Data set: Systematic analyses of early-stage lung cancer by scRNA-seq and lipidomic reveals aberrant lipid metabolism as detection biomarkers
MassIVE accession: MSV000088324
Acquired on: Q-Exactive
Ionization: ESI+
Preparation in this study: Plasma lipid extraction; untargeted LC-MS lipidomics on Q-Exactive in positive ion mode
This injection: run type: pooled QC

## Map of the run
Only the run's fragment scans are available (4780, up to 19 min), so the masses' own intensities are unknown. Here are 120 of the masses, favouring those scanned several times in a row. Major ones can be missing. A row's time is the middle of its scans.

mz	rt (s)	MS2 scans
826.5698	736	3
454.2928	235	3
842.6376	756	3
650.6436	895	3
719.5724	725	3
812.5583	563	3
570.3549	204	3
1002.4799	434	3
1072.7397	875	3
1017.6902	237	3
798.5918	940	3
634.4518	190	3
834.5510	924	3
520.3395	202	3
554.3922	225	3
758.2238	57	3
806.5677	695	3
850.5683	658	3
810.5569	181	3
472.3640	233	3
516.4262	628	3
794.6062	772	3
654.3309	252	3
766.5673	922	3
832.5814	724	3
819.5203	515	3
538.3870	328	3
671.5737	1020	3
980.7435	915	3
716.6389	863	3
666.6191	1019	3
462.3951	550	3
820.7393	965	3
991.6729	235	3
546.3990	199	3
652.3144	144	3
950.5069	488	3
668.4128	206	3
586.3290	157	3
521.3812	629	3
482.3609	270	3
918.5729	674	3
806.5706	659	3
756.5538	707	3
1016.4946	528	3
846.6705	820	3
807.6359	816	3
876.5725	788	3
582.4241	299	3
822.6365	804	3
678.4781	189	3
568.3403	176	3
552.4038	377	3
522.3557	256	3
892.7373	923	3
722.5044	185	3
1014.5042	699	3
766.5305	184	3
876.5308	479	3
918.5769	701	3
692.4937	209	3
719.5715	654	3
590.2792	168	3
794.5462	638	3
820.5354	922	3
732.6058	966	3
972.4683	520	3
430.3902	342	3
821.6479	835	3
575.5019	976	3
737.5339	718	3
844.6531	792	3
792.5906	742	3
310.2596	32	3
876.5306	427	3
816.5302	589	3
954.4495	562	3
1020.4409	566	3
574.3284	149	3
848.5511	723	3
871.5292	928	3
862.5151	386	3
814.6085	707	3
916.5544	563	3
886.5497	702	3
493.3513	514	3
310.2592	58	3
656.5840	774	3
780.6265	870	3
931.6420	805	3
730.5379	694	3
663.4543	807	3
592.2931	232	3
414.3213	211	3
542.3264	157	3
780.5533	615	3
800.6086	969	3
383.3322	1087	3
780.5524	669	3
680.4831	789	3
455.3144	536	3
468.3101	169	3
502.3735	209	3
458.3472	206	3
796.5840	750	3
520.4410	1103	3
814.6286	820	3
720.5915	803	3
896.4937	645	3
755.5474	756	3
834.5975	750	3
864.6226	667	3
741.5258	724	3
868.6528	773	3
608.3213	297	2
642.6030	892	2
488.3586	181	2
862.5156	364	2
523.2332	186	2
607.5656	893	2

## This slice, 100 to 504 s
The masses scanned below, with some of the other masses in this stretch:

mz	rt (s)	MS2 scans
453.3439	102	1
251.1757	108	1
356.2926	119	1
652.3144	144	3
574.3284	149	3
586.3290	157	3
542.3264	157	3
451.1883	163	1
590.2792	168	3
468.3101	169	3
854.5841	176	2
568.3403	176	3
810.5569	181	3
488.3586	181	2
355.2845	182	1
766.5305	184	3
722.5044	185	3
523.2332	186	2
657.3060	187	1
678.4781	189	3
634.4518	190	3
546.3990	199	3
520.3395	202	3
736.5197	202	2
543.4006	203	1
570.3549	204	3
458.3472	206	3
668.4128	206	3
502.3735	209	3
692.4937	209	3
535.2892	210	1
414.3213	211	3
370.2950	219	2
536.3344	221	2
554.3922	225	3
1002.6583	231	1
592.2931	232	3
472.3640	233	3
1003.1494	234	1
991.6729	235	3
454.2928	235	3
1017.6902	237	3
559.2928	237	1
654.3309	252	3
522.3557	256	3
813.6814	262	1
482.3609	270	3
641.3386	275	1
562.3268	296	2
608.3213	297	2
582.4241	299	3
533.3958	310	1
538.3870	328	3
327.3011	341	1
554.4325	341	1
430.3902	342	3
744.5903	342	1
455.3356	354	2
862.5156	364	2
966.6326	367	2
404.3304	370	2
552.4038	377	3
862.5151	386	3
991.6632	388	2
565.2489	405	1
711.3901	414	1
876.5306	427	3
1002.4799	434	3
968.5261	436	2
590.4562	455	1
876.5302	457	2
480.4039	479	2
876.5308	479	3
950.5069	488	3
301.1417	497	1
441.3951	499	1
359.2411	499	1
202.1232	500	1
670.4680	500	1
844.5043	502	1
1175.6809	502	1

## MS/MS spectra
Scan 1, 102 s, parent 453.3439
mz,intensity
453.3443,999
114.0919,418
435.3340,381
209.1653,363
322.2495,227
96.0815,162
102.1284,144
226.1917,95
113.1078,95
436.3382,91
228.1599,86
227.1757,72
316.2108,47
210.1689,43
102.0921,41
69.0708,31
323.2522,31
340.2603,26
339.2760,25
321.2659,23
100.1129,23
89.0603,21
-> Composition C24H45N4O4+; not identified further. (p = 0.99).
Assigned peaks:
- m/z 69.0708 C5H9+
- m/z 96.0815 C6H10N+
- m/z 100.1129 C6H14N+
- m/z 102.0921 C5H12NO+
- m/z 102.1284 C6H16N+
- m/z 113.1078 C6H13N2+
- m/z 114.0919 C6H12NO+
- m/z 209.1653 C12H21N2O+
- m/z 226.1917 C12H24N3O+
- m/z 227.1757 C12H23N2O2+
- m/z 228.1599 C12H22NO3+
- m/z 321.2659 C18H33N4O+
- m/z 322.2495 C18H32N3O2+
- m/z 339.2760 C18H35N4O2+
- m/z 340.2603 C18H34N3O3+
- m/z 435.3340 C24H43N4O3+
- m/z 453.3443 C24H45N4O4+ precursor

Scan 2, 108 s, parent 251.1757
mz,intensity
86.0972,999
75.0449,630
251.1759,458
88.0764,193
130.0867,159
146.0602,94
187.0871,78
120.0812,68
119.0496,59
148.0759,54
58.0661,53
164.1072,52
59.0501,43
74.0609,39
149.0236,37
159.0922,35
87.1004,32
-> Ion C14H23N2O2+, likely [M+H]+ of C14H22N2O2; structure open. (p = 0.88).
Assigned peaks:
- m/z 58.0661 C3H8N+
- m/z 59.0501 C3H7O+
- m/z 75.0449 C3H7O2+
- m/z 86.0972 C5H12N+
- m/z 88.0764 C4H10NO+
- m/z 119.0496 C8H7O+
- m/z 120.0812 C8H10N+
- m/z 130.0867 C6H12NO2+
- m/z 148.0759 C9H10NO+
- m/z 164.1072 C10H14NO+
- m/z 251.1759 C14H23N2O2+ precursor

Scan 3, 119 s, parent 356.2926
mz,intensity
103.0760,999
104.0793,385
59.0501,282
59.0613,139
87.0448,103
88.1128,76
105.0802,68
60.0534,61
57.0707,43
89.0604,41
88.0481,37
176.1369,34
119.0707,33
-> Best ion formula, uncertain: C17H40NO6+. What was isolated is the M+2 isotope of that ion. (p = 0.69)

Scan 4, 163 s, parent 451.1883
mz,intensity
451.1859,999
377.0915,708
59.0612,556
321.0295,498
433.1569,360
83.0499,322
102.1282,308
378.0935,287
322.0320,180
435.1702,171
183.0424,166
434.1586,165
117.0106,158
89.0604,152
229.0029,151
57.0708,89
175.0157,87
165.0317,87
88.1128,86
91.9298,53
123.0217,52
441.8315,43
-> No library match. No formula scored well. By mass alone: 102.1282 C6H16N+, 89.0604 C4H9O2+, 88.1128 C5H14N+, 59.0612 C2H7N2+, 57.0708 C4H9+. Possible markers: 89.0604 (polyethylene glycol unit).

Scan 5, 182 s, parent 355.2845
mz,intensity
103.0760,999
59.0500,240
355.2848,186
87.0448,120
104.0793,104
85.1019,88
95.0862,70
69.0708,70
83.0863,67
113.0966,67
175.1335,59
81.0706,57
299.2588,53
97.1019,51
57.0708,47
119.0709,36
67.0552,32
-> Composition C21H39O4+; not identified further. Possibly formed in the source. (p = 0.90).
Assigned peaks:
- m/z 57.0708 C4H9+
- m/z 59.0500 C3H7O+
- m/z 69.0708 C5H9+
- m/z 81.0706 C6H9+
- m/z 83.0863 C6H11+
- m/z 85.1019 C6H13+
- m/z 87.0448 C4H7O2+
- m/z 95.0862 C7H11+
- m/z 97.1019 C7H13+
- m/z 103.0760 C5H11O2+
- m/z 113.0966 C7H13O+
- m/z 175.1335 C9H19O3+
- m/z 299.2588 C18H35O3+
- m/z 355.2848 C21H39O4+ precursor

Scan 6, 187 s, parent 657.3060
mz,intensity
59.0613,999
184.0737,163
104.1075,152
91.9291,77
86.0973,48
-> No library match. No formula scored well. By mass alone: 104.1075 C5H14NO+, 59.0613 C2H7N2+. Possible markers: 104.1075 (choline).

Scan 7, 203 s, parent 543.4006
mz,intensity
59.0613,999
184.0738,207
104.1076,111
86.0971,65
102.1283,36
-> Composition C29H55N2O7+; not identified further. This ion alone may not settle the call. (p = 0.94).
Assigned peaks:
- m/z 59.0613 C2H7N2+
- m/z 86.0971 C5H12N+
- m/z 104.1076 C5H14NO+

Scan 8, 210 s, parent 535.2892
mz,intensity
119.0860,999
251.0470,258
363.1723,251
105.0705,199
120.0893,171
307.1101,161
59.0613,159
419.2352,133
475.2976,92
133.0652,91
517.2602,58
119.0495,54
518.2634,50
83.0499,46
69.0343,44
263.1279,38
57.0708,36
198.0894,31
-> Ion C32H40NO6+, likely [M+NH4]+ of C32H36O6; structure open. What was isolated is the M+1 isotope of that ion. (p = 0.71)

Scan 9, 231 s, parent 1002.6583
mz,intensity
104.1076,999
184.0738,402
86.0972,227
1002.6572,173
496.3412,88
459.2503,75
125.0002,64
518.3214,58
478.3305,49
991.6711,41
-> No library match. No formula scored well. By mass alone: 104.1076 C5H14NO+, 86.0972 C5H12N+. Possible markers: 104.1076 (choline).

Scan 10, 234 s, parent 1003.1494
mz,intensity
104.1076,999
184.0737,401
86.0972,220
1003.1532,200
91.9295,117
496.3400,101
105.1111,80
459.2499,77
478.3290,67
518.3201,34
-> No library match. No formula scored well. By mass alone: 104.1076 C5H14NO+, 86.0972 C5H12N+. Possible markers: 104.1076 (choline).

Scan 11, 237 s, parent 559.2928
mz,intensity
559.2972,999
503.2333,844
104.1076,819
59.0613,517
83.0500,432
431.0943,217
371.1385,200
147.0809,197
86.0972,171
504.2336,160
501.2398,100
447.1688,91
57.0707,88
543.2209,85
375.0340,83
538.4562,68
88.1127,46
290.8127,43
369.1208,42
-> Ion C35H38F3N2O+; neutral C35H37F3N2O, RDBE 17; structure open.
Assigned peaks:
- m/z 57.0707 C4H9+
- m/z 59.0613 C2H7N2+
- m/z 83.0500 C5H7O+
- m/z 86.0972 C5H12N+
- m/z 88.1127 C5H14N+
- m/z 104.1076 C5H14NO+
- m/z 147.0809 C10H11O+
- m/z 447.1688 C27H22F3N2O+
- m/z 501.2398 C33H32F3O+
- m/z 503.2333 C31H30F3N2O+
- m/z 559.2972 C35H38F3N2O+ precursor

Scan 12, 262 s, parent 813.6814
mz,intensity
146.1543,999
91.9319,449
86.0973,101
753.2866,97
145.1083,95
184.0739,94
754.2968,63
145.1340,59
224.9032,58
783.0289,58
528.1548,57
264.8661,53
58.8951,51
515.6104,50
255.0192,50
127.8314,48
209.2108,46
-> Ion C47H94N2O6P+, likely [M+H]+ of C47H93N2O6P; structure open. A better scan would help confirm this. (p = 0.75).
Assigned peaks:
- m/z 86.0973 C5H12N+
- m/z 145.1340 C7H17N2O+
- m/z 146.1543 C8H20NO+
- m/z 184.0739 C5H15NO4P+

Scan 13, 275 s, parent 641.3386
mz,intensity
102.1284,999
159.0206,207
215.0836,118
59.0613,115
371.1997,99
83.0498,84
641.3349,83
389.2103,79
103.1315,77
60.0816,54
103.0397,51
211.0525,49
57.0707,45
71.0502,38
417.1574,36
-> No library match. No formula scored well. By mass alone: 103.0397 C4H7O3+, 102.1284 C6H16N+, 60.0816 C3H10N+, 59.0613 C2H7N2+.

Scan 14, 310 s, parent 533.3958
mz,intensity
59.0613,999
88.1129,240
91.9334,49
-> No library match. Tentative formulas, best first: C31H53N2O5+ 0.35. By mass alone: 88.1129 C5H14N+, 59.0613 C2H7N2+.

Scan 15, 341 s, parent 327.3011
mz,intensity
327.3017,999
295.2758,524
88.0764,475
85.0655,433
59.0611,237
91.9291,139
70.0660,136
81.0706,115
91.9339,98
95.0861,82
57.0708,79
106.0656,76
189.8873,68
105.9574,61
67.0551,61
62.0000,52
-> Best ion formula, uncertain: C19H39N2O2+. (p = 0.66).
Assigned peaks:
- m/z 57.0708 C4H9+
- m/z 59.0611 C2H7N2+
- m/z 67.0551 C5H7+
- m/z 70.0660 C4H8N+
- m/z 81.0706 C6H9+
- m/z 85.0655 C5H9O+
- m/z 88.0764 C4H10NO+
- m/z 95.0861 C7H11+
- m/z 106.0656 C7H8N+
- m/z 295.2758 C18H35N2O+
- m/z 327.3017 C19H39N2O2+ precursor

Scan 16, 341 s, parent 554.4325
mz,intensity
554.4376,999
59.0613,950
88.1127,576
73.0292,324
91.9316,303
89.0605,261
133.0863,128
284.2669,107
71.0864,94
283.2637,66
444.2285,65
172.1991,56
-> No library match. No formula scored well. By mass alone: 89.0605 C4H9O2+, 88.1127 C5H14N+, 73.0292 C3H5O2+, 71.0864 C5H11+, 59.0613 C2H7N2+. Possible markers: 89.0605 (polyethylene glycol unit).

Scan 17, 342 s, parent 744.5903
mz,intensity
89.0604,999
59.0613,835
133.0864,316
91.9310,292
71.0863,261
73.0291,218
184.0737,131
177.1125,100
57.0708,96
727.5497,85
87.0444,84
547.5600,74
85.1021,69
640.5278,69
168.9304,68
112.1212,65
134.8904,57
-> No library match. No formula scored well. By mass alone: 89.0604 C4H9O2+, 87.0444 C4H7O2+, 85.1021 C6H13+, 73.0291 C3H5O2+, 71.0863 C5H11+, 59.0613 C2H7N2+, 57.0708 C4H9+. Possible markers: 89.0604 (polyethylene glycol unit).

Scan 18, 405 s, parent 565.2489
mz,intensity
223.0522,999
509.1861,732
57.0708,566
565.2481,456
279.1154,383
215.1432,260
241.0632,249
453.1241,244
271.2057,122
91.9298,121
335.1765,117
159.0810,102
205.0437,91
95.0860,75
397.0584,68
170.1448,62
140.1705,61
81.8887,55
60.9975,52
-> Best ion formula, uncertain: C29H43O7P2+. (p = 0.57).
Assigned peaks:
- m/z 57.0708 C4H9+
- m/z 95.0860 C7H11+
- m/z 159.0810 C11H11O+
- m/z 215.1432 C15H19O+
- m/z 241.0632 C11H14O4P+
- m/z 271.2057 C19H27O+
- m/z 453.1241 C21H27O7P2+
- m/z 509.1861 C25H35O7P2+
- m/z 565.2481 C29H43O7P2+ precursor

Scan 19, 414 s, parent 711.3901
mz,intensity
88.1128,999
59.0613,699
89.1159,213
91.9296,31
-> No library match. No formula scored well. By mass alone: 88.1128 C5H14N+, 59.0613 C2H7N2+.

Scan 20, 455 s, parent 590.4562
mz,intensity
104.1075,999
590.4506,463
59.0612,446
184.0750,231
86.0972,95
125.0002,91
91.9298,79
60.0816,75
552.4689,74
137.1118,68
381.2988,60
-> Composition C32H65NO6P+; not identified further. (p = 0.98). Likely class: Glycerophospholipids.
Assigned peaks:
- m/z 60.0816 C3H10N+
- m/z 86.0972 C5H12N+
- m/z 104.1075 C5H14NO+
- m/z 125.0002 C2H6O4P+
- m/z 184.0750 C5H15NO4P+
- m/z 590.4506 C32H65NO6P+ precursor

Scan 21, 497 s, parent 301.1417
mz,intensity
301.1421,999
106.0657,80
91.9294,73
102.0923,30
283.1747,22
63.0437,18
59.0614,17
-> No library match. No formula scored well. By mass alone: 106.0657 C7H8N+, 63.0437 C2H7O2+, 59.0614 C2H7N2+.

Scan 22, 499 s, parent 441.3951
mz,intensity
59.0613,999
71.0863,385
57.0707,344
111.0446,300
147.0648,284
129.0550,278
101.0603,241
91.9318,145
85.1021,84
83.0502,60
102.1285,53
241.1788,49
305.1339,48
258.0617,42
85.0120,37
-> Ion C27H53O4+, likely [M+H]+ of C27H52O4; structure open. (p = 0.89).
Structure candidates for C27H52O4 [M+H]+, most likely first:
- CCCCCCCCCCCCCOC(=O)CCCCC(=O)OCCCCCCCC (in silico) (14%)
- other (86%)
Assigned peaks:
- m/z 57.0707 C4H9+
- m/z 71.0863 C5H11+
- m/z 83.0502 C5H7O+
- m/z 85.1021 C6H13+
- m/z 101.0603 C5H9O2+
- m/z 111.0446 C6H7O2+
- m/z 129.0550 C6H9O3+
- m/z 147.0648 C6H11O4+

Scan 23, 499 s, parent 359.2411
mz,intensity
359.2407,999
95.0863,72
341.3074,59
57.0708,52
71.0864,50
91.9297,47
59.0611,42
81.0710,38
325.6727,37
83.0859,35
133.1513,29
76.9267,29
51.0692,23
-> Composition C17H36NaO6+; not identified further. This ion alone may not settle the call.

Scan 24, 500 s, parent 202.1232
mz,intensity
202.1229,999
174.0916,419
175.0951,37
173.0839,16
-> [M+H]+ of C13H15NO; best candidate, uncertain: 6-ethoxy-2,4-dimethylquinoline, CCOc1ccc2nc(C)cc(C)c2c1. (p = 0.67).
Structure candidates for C13H15NO [M+H]+, most likely first:
- 6-ethoxy-2,4-dimethylquinoline, CCOc1ccc2nc(C)cc(C)c2c1 (67%)
- other (33%)
Assigned peaks:
- m/z 174.0916 C11H12NO+
- m/z 202.1229 C13H16NO+ precursor

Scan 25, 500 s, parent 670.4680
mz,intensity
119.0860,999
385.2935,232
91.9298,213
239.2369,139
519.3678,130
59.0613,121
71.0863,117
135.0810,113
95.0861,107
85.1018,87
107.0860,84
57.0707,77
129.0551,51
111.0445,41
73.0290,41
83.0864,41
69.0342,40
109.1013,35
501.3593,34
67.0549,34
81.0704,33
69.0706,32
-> Ion C40H64NO7+, likely [M+NH4]+ of C40H60O7; structure open. (p = 0.80).
Assigned peaks:
- m/z 57.0707 C4H9+
- m/z 69.0342 C4H5O+
- m/z 71.0863 C5H11+
- m/z 73.0290 C3H5O2+
- m/z 83.0864 C6H11+
- m/z 85.1018 C6H13+
- m/z 95.0861 C7H11+
- m/z 107.0860 C8H11+
- m/z 111.0445 C6H7O2+
- m/z 119.0860 C9H11+
- m/z 129.0551 C6H9O3+
- m/z 135.0810 C9H11O+
- m/z 239.2369 C16H31O+
- m/z 519.3678 C31H51O6+

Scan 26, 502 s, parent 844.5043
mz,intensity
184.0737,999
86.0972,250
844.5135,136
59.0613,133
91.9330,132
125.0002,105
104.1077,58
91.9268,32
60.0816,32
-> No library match. No formula scored well. By mass alone: 104.1077 C5H14NO+, 86.0972 C5H12N+, 59.0613 C2H7N2+.

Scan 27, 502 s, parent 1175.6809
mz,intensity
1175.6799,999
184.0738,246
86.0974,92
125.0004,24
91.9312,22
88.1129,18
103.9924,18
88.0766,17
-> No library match. No formula scored well. By mass alone: 88.1129 C5H14N+, 88.0766 C4H10NO+, 86.0974 C5H12N+.

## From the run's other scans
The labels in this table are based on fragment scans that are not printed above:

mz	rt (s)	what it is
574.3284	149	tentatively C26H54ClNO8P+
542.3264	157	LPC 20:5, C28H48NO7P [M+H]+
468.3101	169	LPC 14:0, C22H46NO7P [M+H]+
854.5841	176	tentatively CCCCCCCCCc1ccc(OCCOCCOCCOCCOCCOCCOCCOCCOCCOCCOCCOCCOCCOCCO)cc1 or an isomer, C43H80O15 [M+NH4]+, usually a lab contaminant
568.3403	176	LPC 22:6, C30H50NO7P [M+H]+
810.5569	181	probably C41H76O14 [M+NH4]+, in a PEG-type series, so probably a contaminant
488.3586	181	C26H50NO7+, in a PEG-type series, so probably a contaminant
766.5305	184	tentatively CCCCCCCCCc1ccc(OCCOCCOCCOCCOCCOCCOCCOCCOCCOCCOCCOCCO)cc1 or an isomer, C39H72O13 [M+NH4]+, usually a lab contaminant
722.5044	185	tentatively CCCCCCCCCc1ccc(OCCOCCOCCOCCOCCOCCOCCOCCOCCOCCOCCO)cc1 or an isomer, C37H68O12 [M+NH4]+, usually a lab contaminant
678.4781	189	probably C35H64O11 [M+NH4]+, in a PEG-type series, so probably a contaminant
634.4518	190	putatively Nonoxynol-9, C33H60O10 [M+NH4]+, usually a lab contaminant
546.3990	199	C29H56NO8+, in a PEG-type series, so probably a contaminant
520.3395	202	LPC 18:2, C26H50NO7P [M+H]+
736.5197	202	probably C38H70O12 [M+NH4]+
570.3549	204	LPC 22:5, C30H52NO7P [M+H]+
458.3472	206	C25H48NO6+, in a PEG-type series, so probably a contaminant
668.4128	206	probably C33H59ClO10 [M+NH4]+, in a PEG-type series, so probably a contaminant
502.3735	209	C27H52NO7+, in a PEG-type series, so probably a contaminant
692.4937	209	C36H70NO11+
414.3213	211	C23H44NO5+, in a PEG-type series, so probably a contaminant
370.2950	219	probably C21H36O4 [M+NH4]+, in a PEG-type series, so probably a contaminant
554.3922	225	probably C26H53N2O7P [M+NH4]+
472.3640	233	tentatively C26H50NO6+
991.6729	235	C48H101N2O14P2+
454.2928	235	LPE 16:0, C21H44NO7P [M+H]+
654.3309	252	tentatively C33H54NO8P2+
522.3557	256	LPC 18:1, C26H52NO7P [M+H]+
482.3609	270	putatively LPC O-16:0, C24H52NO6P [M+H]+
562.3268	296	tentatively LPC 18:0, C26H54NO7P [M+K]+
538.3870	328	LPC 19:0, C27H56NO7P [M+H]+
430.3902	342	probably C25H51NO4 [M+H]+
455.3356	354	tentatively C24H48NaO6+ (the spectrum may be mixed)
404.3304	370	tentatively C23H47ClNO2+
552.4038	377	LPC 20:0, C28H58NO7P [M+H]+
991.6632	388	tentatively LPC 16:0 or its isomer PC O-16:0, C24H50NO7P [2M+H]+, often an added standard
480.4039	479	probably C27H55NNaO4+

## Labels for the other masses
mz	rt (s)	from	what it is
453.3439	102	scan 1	C24H45N4O4+
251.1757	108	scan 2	probably C14H22N2O2 [M+H]+
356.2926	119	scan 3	perhaps an isotope peak of C17H40NO6+
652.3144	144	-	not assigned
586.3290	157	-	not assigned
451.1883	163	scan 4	not assigned
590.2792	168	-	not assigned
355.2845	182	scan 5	probably C21H39O4+
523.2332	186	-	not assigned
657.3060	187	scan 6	not assigned
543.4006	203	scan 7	probably C29H55N2O7+
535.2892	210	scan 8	perhaps an isotope peak of C32H40NO6+
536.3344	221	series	probably an ethoxylated polymer, in a series with steps of C2H4O
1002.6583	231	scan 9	not assigned
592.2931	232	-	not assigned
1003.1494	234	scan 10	not assigned
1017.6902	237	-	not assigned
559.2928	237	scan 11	C35H38F3N2O+
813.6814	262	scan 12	probably C47H93N2O6P [M+H]+
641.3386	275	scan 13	not assigned
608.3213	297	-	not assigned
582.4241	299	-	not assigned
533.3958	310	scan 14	not assigned
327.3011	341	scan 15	tentatively C19H39N2O2+
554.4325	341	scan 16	not assigned
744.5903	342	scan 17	not assigned
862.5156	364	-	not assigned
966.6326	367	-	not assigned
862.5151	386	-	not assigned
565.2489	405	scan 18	tentatively C29H43O7P2+
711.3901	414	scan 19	not assigned
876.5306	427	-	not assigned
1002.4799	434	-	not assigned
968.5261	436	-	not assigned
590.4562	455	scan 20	C32H65NO6P+
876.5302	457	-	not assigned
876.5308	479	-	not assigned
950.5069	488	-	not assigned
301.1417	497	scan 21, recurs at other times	not assigned (perhaps background, or a peak's tail)
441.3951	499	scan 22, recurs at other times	probably C27H52O4 [M+H]+ (perhaps background, or a peak's tail)
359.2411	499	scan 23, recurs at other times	probably C17H36NaO6+ (perhaps background, or a peak's tail)
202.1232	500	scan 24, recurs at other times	tentatively 6-ethoxy-2,4-dimethylquinoline, C13H15NO [M+H]+ (perhaps background, or a peak's tail)
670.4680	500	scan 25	probably C40H60O7 [M+NH4]+
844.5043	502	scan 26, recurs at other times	not assigned (perhaps background, or a peak's tail)
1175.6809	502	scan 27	not assigned